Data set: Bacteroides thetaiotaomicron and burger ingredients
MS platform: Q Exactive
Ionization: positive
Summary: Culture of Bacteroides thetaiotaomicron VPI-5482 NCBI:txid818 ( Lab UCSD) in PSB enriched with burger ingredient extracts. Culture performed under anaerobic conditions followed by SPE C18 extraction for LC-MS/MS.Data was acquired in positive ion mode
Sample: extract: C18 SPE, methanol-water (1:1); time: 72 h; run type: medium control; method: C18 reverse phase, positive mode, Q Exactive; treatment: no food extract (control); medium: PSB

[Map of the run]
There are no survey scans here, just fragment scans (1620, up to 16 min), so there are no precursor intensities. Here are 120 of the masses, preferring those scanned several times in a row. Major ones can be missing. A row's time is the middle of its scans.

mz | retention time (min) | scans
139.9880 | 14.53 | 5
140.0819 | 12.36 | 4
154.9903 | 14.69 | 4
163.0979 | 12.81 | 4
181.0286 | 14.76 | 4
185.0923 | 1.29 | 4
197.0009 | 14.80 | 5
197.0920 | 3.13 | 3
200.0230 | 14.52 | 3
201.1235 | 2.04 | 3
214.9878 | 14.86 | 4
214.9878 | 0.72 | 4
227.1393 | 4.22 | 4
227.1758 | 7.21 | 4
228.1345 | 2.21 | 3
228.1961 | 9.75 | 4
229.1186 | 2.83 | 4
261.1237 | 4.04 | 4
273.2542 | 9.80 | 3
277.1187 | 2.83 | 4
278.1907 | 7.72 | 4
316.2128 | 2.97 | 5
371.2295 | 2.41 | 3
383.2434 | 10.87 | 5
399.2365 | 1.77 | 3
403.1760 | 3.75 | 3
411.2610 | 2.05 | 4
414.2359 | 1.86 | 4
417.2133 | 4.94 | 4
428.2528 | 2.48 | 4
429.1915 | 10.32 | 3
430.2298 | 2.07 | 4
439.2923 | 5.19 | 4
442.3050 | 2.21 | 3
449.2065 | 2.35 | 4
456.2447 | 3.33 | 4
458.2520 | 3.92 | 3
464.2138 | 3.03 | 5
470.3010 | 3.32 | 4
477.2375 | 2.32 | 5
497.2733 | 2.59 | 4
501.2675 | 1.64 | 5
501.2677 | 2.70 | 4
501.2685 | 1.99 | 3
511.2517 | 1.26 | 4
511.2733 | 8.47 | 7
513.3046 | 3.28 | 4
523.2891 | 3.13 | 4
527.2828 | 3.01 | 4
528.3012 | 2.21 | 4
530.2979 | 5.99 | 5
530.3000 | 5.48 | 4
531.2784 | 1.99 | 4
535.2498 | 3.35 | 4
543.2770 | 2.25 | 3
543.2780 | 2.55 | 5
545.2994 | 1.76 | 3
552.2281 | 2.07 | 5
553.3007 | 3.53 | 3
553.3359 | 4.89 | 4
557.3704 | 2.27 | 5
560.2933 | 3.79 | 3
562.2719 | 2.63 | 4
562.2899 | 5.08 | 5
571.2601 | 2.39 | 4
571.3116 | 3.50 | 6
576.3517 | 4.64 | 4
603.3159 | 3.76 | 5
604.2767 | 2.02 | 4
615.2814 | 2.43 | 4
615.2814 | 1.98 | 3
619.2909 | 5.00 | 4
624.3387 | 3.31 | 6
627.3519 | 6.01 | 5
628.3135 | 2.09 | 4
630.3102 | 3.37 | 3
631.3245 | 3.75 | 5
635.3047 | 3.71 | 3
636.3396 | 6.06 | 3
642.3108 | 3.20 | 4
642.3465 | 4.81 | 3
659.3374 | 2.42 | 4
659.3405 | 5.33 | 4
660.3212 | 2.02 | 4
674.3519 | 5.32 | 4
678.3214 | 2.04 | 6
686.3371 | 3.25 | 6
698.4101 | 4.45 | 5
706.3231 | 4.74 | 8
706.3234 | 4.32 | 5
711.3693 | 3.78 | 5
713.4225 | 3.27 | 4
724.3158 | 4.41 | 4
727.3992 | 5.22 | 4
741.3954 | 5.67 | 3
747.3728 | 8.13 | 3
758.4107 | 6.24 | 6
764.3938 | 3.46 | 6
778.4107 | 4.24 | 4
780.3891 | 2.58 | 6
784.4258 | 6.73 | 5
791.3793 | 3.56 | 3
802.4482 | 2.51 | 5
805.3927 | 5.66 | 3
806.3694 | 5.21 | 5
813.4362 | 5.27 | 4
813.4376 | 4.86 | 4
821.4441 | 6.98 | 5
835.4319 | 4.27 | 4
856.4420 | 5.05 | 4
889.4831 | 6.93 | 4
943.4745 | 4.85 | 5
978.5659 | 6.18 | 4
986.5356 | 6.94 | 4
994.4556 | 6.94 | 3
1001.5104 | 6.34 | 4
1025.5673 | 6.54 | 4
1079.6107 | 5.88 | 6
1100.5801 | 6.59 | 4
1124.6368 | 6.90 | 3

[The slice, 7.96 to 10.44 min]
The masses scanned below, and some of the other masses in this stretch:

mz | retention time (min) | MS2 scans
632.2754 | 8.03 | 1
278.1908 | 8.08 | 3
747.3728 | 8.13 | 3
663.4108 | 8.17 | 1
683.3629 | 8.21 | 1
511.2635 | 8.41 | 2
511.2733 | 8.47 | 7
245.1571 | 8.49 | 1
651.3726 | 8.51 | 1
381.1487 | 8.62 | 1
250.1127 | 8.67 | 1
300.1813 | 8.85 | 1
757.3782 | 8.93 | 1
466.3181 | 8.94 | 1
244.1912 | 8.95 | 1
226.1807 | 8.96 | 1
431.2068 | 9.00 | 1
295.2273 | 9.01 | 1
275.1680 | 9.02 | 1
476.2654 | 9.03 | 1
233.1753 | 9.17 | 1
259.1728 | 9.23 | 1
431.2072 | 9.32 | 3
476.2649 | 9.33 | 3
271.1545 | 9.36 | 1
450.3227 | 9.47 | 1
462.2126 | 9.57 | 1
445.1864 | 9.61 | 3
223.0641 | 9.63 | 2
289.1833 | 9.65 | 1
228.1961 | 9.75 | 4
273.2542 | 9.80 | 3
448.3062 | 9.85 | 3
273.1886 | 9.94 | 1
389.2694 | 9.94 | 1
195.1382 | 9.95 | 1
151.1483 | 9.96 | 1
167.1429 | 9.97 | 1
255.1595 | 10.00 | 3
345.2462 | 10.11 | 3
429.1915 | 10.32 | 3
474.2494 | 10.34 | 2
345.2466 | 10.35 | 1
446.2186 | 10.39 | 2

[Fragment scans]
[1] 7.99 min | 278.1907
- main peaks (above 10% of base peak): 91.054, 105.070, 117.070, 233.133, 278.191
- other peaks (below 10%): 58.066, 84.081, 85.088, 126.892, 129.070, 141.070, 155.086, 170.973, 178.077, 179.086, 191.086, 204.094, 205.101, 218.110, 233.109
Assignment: [M+H]+, C20H23N, CN(C)CCC=C1c2ccccc2CCc2ccccc21, Amitriptyline [level 2].
Annotated peaks:
  58.066 C3H8N+ dimethyliminium
  84.081 C5H10N+ (C15H14 lost)
  91.054 C7H7+ benzyl/tropylium
  105.070 C8H9+ (C12H15N lost)
  117.070 C9H9+ (C11H15N lost)
  129.070 C10H9+ (C10H15N lost)
  155.086 C12H11+ (C8H13N lost)
  179.086 C14H11+ (C6H13N lost)
  191.086 C15H11+ (C5H13N lost)
  205.101 C16H13+ (C4H11N lost)
  218.110 C17H14+•
  233.133 C18H17+ (C2H7N lost)
  278.191 C20H24N+ precursor

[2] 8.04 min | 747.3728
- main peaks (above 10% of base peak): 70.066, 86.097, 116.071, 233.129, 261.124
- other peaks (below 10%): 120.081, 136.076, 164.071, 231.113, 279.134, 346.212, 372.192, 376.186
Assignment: Ion formula C39H51N6O9+; adduct and structure open.
Annotated peaks:
  70.066 C4H8N+
  86.097 C5H12N+
  116.071 C5H10NO2+
  136.076 C8H10NO+
  233.129 C13H17N2O2+
  261.124 C14H17N2O3+
  376.186 C19H26N3O5+

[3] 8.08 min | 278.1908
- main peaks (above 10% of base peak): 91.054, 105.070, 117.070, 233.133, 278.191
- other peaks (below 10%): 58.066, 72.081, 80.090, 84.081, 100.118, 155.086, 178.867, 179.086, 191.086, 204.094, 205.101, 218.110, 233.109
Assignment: C20H23N, seen as [M+H]+. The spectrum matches Amitriptyline, CN(C)CCC=C1c2ccccc2CCc2ccccc21 (MSI level 2). Belongs to Benzenoids > Dibenzocycloheptenes.
Annotated peaks:
  58.066 C3H8N+ dimethyliminium
  84.081 C5H10N+ (C15H14 lost)
  91.054 C7H7+ benzyl/tropylium
  105.070 C8H9+ (C12H15N lost)
  117.070 C9H9+ (C11H15N lost)
  155.086 C12H11+ (C8H13N lost)
  179.086 C14H11+ (C6H13N lost)
  191.086 C15H11+ (C5H13N lost)
  205.101 C16H13+ (C4H11N lost)
  218.110 C17H14+•
  233.133 C18H17+ (C2H7N lost)
  278.191 C20H24N+ precursor

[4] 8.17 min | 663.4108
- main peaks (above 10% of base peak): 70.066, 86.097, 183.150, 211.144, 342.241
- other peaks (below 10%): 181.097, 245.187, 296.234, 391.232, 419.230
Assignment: Fragments with one fitting formula: 86.097 C5H12N+, 70.066 C4H8N+. Tentative formulas, best first: C29H65N2O10P2+, score 0.14. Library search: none.

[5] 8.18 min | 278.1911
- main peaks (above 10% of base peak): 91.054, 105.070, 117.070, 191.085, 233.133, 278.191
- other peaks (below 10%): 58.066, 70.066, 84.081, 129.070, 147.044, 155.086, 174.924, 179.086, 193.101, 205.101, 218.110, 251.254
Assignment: Amitriptyline, C20H23N, [M+H]+, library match (level 2). SMILES C(C=C1c2ccccc2CCc2ccccc21)CN(C)C. (Benzenoids / Dibenzocycloheptenes).
Annotated peaks:
  58.066 C3H8N+ dimethyliminium
  84.081 C5H10N+ (C15H14 lost)
  91.054 C7H7+ benzyl/tropylium
  105.070 C8H9+ (C12H15N lost)
  117.070 C9H9+ (C11H15N lost)
  129.070 C10H9+ (C10H15N lost)
  155.086 C12H11+ (C8H13N lost)
  179.086 C14H11+ (C6H13N lost)
  191.085 C15H11+ (C5H13N lost)
  193.101 C15H13+ (C5H11N lost)
  205.101 C16H13+ (C4H11N lost)
  218.110 C17H14+•
  233.133 C18H17+ (C2H7N lost)
  278.191 C20H24N+ precursor

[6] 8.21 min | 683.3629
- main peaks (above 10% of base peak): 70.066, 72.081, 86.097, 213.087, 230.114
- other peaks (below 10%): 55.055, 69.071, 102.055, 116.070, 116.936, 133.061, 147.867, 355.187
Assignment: Ion formula probably C31H51N6O11+.
Annotated peaks:
  70.066 C4H8N+
  72.081 C4H10N+
  86.097 C5H12N+
  133.061 C4H9N2O3+
  213.087 C9H13N2O4+
  230.114 C9H16N3O4+

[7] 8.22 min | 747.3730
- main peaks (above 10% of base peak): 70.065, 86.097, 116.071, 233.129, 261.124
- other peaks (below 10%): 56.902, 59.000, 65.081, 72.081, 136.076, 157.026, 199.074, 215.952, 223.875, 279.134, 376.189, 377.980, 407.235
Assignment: C39H51N6O9+; most likely C39H50N6O9 as [M+H]+. No structure assigned.
Candidates for C39H50N6O9 [M+H]+, with the chance of each:
  CC(C)CC(NC(=O)C(Cc1ccccc1)NC(=O)C1CCC(=O)N1)C(=O)N1CCCC1C(=O)NC(Cc1ccc(O)cc1)C(=O)N1CCCC1C(=O)O (in silico) 10%
  none of these 90%
Annotated peaks:
  70.065 C4H8N+
  86.097 C5H12N+
  116.071 C5H10NO2+
  136.076 C8H10NO+
  233.129 C13H17N2O2+
  261.124 C14H17N2O3+

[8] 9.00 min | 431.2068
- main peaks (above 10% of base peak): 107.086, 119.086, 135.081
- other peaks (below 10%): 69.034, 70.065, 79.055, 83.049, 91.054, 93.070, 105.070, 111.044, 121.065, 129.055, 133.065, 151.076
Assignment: Ion formula probably C24H31O7+.
Annotated peaks:
  107.086 C8H11+
  119.086 C9H11+
  133.065 C9H9O+
  135.081 C9H11O+
  151.076 C9H11O2+

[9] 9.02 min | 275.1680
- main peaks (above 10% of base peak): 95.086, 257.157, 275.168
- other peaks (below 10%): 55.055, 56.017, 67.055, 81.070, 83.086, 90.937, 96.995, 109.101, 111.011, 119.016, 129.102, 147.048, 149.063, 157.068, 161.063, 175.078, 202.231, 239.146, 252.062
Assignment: C14H27O3S+; most likely C14H26O3S as [M+H]+. No structure assigned.
Annotated peaks:
  55.055 C4H7+
  67.055 C5H7+
  81.070 C6H9+ (C8H18O3S lost)
  83.086 C6H11+ (C8H16O3S lost)
  95.086 C7H11+ (C7H16O3S lost)
  96.995 CH5O3S+ (C13H22 lost)
  109.101 C8H13+ (C6H14O3S lost)
  111.011 C2H7O3S+ (C12H20 lost)
  119.016 C4H7O2S+ (C10H20O lost)
  147.048 C6H11O2S+ (C8H16O lost)
  149.063 C6H13O2S+ (C8H14O lost)
  157.068 C8H13OS+ (C6H14O2 lost)
  161.063 C7H13O2S+ (C7H14O lost)
  175.078 C8H15O2S+ (C6H12O lost)
  239.146 C14H23OS+ (2 H2O lost)
  257.157 C14H25O2S+ (H2O lost)
  275.168 C14H27O3S+ precursor

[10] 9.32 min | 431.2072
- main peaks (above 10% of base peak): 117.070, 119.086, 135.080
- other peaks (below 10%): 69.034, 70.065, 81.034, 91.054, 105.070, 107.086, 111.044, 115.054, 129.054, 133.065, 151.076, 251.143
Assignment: Ion formula probably C24H31O7+.
Annotated peaks:
  107.086 C8H11+
  117.070 C9H9+
  119.086 C9H11+
  133.065 C9H9O+
  135.080 C9H11O+
  151.076 C9H11O2+

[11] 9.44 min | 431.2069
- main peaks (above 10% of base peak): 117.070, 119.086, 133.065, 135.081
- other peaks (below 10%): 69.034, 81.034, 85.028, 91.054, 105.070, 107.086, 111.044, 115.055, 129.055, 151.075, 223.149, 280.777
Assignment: Ion formula probably C24H31O7+.
Annotated peaks:
  117.070 C9H9+
  119.086 C9H11+
  133.065 C9H9O+
  135.081 C9H11O+

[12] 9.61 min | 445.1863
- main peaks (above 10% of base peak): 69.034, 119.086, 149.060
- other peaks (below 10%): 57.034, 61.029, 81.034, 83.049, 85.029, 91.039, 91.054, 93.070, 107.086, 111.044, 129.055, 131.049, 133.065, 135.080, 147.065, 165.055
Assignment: Ion formula C24H29O8+; adduct and structure open.
Annotated peaks:
  69.034 C4H5O+
  111.044 C6H7O2+
  119.086 C9H11+
  133.065 C9H9O+
  135.080 C9H11O+
  147.065 C6H11O4+
  149.060 C9H9O2+

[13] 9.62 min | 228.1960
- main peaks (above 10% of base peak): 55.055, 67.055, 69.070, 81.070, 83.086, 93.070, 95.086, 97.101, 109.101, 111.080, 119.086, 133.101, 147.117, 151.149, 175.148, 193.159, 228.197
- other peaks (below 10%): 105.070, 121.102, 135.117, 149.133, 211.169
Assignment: Ion formula C13H26NO2+; adduct and structure open. Class: Fatty Acyls.
Annotated peaks:
  55.055 C4H7+ (C9H19NO2 lost)
  67.055 C5H7+ (C8H19NO2 lost)
  69.070 C5H9+ (C8H17NO2 lost)
  81.070 C6H9+ (C7H17NO2 lost)
  83.086 C6H11+ (C7H15NO2 lost)
  93.070 C7H9+
  95.086 C7H11+ (C6H15NO2 lost)
  97.101 C7H13+ (C6H13NO2 lost)
  105.070 C8H9+
  109.101 C8H13+ (C5H13NO2 lost)
  111.080 C7H11O+ (C6H15NO lost)
  119.086 C9H11+
  121.102 C9H13+
  133.101 C10H13+
  135.117 C10H15+
  147.117 C11H15+
  149.133 C11H17+
  151.149 C11H19+ (C2H7NO2 lost)
  175.148 C13H19+ (2 H2O + NH3 lost)
  193.159 C13H21O+ (H2O + NH3 lost)
  211.169 C13H23O2+ (NH3 lost)
  228.197 C13H26NO2+ precursor

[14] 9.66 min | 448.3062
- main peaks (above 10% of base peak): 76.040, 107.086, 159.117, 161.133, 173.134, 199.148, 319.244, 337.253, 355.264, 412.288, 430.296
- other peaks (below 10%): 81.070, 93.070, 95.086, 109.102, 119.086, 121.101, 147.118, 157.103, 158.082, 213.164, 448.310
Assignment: C26H42NO5+; most likely C26H41NO5 as [M+H]+. No structure assigned. Class: Steroids and steroid derivatives.
Candidates for C26H41NO5 [M+H]+, with the chance of each:
  7-oxo-glycolithocholate, CC(CCC(=O)NCC(=O)O)C1CCC2C3C(=O)CC4CC(O)CCC4(C)C3CCC12C 18%
  CC(CCC(=O)NCC(=O)O)C1CCC2C3CC(=O)C4CC(O)CCC4(C)C3CCC12C (in silico) 3%
  none of these 79%
Annotated peaks:
  76.040 C2H6NO2+
  81.070 C6H9+
  93.070 C7H9+
  95.086 C7H11+
  107.086 C8H11+
  109.102 C8H13+
  119.086 C9H11+
  121.101 C9H13+
  147.118 C11H15+
  158.082 C7H12NO3+
  159.117 C12H15+
  161.133 C12H17+
  173.134 C13H17+
  199.148 C15H19+
  213.164 C16H21+
  319.244 C24H31+
  337.253 C24H33O+
  355.264 C24H35O2+ (C2H7NO3 lost)
  430.296 C26H40NO4+ (H2O lost)
  448.310 C26H42NO5+ precursor

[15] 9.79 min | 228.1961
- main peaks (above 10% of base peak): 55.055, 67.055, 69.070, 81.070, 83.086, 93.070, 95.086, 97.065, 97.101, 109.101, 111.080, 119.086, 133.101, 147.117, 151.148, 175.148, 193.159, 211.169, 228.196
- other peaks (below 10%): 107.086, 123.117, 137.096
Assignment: Ion formula C13H26NO2+; adduct and structure open. Class: Fatty Acyls.
Annotated peaks:
  55.055 C4H7+ (C9H19NO2 lost)
  67.055 C5H7+ (C8H19NO2 lost)
  69.070 C5H9+ (C8H17NO2 lost)
  81.070 C6H9+ (C7H17NO2 lost)
  83.086 C6H11+ (C7H15NO2 lost)
  93.070 C7H9+
  95.086 C7H11+ (C6H15NO2 lost)
  97.065 C6H9O+ (C7H17NO lost)
  97.101 C7H13+ (C6H13NO2 lost)
  107.086 C8H11+
  109.101 C8H13+ (C5H13NO2 lost)
  111.080 C7H11O+ (C6H15NO lost)
  119.086 C9H11+
  123.117 C9H15+ (C4H11NO2 lost)
  133.101 C10H13+
  147.117 C11H15+
  151.148 C11H19+ (C2H7NO2 lost)
  175.148 C13H19+ (2 H2O + NH3 lost)
  193.159 C13H21O+ (H2O + NH3 lost)
  211.169 C13H23O2+ (NH3 lost)
  228.196 C13H26NO2+ precursor

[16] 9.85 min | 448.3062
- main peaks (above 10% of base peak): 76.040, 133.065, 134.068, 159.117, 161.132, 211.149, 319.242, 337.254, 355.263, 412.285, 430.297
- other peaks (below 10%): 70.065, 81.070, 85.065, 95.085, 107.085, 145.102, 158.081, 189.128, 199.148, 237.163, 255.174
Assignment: Ion formula C26H42NO5+; adduct and structure open.
Annotated peaks:
  70.065 C4H8N+
  76.040 C2H6NO2+
  81.070 C6H9+
  85.065 C5H9O+
  95.085 C7H11+
  107.085 C8H11+
  133.065 C9H9O+
  145.102 C11H13+
  158.081 C7H12NO3+
  159.117 C12H15+
  161.132 C12H17+
  189.128 C13H17O+
  199.148 C15H19+
  211.149 C16H19+
  237.163 C18H21+
  255.174 C18H23O+ (C8H19NO4 lost)
  319.242 C24H31+
  337.254 C24H33O+
  355.263 C24H35O2+ (C2H7NO3 lost)
  412.285 C26H38NO3+ (2 H2O lost)
  430.297 C26H40NO4+ (H2O lost)

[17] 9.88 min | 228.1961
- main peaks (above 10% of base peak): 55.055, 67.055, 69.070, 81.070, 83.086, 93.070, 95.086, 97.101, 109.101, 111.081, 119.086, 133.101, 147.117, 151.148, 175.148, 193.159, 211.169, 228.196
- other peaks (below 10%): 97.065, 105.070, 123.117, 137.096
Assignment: Ion formula C13H26NO2+; adduct and structure open. Class: Fatty Acyls.
Annotated peaks:
  55.055 C4H7+ (C9H19NO2 lost)
  67.055 C5H7+ (C8H19NO2 lost)
  69.070 C5H9+ (C8H17NO2 lost)
  81.070 C6H9+ (C7H17NO2 lost)
  83.086 C6H11+ (C7H15NO2 lost)
  93.070 C7H9+
  95.086 C7H11+ (C6H15NO2 lost)
  97.065 C6H9O+ (C7H17NO lost)
  97.101 C7H13+ (C6H13NO2 lost)
  105.070 C8H9+
  109.101 C8H13+ (C5H13NO2 lost)
  111.081 C7H11O+ (C6H15NO lost)
  119.086 C9H11+
  123.117 C9H15+ (C4H11NO2 lost)
  133.101 C10H13+
  147.117 C11H15+
  151.148 C11H19+ (C2H7NO2 lost)
  175.148 C13H19+ (2 H2O + NH3 lost)
  193.159 C13H21O+ (H2O + NH3 lost)
  211.169 C13H23O2+ (NH3 lost)
  228.196 C13H26NO2+ precursor

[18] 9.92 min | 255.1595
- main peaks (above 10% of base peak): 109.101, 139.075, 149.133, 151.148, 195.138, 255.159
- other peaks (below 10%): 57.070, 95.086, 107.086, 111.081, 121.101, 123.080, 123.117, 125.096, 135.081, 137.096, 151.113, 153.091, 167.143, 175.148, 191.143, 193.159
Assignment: Ion formula C14H23O4+; adduct and structure open.
Annotated peaks:
  57.070 C4H9+ (C10H14O4 lost)
  95.086 C7H11+ (C7H12O4 lost)
  109.101 C8H13+ (C6H10O4 lost)
  125.096 C8H13O+ (C6H10O3 lost)
  135.081 C9H11O+ (C5H12O3 lost)
  137.096 C9H13O+ (C5H10O3 lost)
  139.075 C8H11O2+ (C6H12O2 lost)
  149.133 C11H17+ (C3H6O4 lost)
  151.148 C11H19+ (C3H4O4 lost)
  167.143 C11H19O+ (C3H4O3 lost)
  195.138 C12H19O2+ (C2H4O2 lost)
  255.159 C14H23O4+ precursor

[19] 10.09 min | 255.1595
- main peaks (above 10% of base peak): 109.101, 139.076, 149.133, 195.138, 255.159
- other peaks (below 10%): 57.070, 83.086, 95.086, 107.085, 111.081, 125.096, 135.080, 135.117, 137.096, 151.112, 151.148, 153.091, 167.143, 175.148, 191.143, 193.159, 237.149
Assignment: Ion formula C14H23O4+; adduct and structure open.
Annotated peaks:
  57.070 C4H9+ (C10H14O4 lost)
  95.086 C7H11+ (C7H12O4 lost)
  109.101 C8H13+ (C6H10O4 lost)
  137.096 C9H13O+ (C5H10O3 lost)
  139.076 C8H11O2+ (C6H12O2 lost)
  149.133 C11H17+ (C3H6O4 lost)
  151.148 C11H19+ (C3H4O4 lost)
  167.143 C11H19O+ (C3H4O3 lost)
  195.138 C12H19O2+ (C2H4O2 lost)
  255.159 C14H23O4+ precursor

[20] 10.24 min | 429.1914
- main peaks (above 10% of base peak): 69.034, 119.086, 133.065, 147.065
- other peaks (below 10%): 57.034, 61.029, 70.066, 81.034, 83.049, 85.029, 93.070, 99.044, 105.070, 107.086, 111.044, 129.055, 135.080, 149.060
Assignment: Ion formula C24H29O7+; adduct and structure open.
Annotated peaks:
  69.034 C4H5O+
  83.049 C5H7O+
  85.029 C4H5O2+
  107.086 C8H11+
  111.044 C6H7O2+
  119.086 C9H11+
  129.055 C6H9O3+
  133.065 C9H9O+
  135.080 C9H11O+
  147.065 C6H11O4+

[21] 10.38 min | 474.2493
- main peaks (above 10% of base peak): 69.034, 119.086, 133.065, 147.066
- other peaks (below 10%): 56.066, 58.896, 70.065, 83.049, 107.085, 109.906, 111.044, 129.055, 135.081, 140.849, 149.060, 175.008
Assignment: Tentative formulas, best first: C26H36NO7+, score 0.79. Under C26H36NO7+: assigned ions: 149.060 C9H9O2+, 147.066 C6H11O4+, 135.081 C9H11O+, 133.065 C9H9O+, 129.055 C6H9O3+, 119.086 C9H11+, 111.044 C6H7O2+, 107.085 C8H11+, 83.049 C5H7O+, 69.034 C4H5O+. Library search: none.

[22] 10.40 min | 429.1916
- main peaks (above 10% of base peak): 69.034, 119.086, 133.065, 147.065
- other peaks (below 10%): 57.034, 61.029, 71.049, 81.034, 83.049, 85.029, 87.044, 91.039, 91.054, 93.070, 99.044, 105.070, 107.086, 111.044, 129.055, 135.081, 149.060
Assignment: Ion formula C24H29O7+; adduct and structure open.
Annotated peaks:
  69.034 C4H5O+
  83.049 C5H7O+
  85.029 C4H5O2+
  107.086 C8H11+
  111.044 C6H7O2+
  119.086 C9H11+
  129.055 C6H9O3+
  133.065 C9H9O+
  135.081 C9H11O+
  147.065 C6H11O4+
  149.060 C9H9O2+

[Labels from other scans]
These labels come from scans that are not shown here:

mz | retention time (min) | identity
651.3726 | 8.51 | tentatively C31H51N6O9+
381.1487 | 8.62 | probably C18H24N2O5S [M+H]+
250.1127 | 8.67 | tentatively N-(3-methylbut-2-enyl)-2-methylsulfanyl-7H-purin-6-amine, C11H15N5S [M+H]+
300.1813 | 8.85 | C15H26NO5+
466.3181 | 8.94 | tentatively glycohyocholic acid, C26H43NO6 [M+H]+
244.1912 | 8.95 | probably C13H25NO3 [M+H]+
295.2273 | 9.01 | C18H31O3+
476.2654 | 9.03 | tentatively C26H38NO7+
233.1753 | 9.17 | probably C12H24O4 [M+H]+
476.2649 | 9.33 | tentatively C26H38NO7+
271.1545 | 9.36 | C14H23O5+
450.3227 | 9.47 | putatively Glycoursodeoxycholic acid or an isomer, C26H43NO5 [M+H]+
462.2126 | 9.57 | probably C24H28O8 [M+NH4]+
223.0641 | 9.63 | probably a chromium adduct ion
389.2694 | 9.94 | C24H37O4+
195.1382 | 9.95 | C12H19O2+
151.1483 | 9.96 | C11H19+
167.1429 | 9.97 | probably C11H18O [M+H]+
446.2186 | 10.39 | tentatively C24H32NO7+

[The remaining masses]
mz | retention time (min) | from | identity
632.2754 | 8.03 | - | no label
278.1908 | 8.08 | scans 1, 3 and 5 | putatively Amitriptyline, C20H23N [M+H]+
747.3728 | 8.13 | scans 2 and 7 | probably C39H50N6O9 [M+H]+
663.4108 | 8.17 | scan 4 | no label
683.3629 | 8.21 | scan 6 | tentatively C31H51N6O11+
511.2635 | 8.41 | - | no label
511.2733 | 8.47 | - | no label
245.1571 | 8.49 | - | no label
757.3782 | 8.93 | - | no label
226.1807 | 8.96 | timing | probably [M+H-H2O]+ of the molecule that gives 244.1912 (C13H25NO3)
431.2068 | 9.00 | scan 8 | tentatively C24H31O7+
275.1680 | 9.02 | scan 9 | probably C14H26O3S [M+H]+
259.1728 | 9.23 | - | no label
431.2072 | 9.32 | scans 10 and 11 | tentatively C24H31O7+
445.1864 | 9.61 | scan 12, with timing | probably [M+H]+ of the molecule that gives 462.2126 (C24H28O8)
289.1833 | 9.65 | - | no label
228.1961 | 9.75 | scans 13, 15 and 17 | C13H26NO2+
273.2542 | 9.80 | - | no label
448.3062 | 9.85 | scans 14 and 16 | probably C26H41NO5 [M+H]+
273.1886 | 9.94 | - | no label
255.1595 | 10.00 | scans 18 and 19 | C14H23O4+
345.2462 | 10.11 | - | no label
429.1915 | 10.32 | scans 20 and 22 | C24H29O7+
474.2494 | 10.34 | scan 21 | no label
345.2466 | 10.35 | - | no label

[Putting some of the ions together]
- At 8.95 min, 2 masses probably come from one molecule, C13H25NO3: 244.1912 [M+H]+ and 226.1807 [M+H-H2O]+.
- At 9.57 min, 2 masses probably come from one molecule, C24H28O8: 462.2126 [M+NH4]+ and 445.1864 [M+H]+.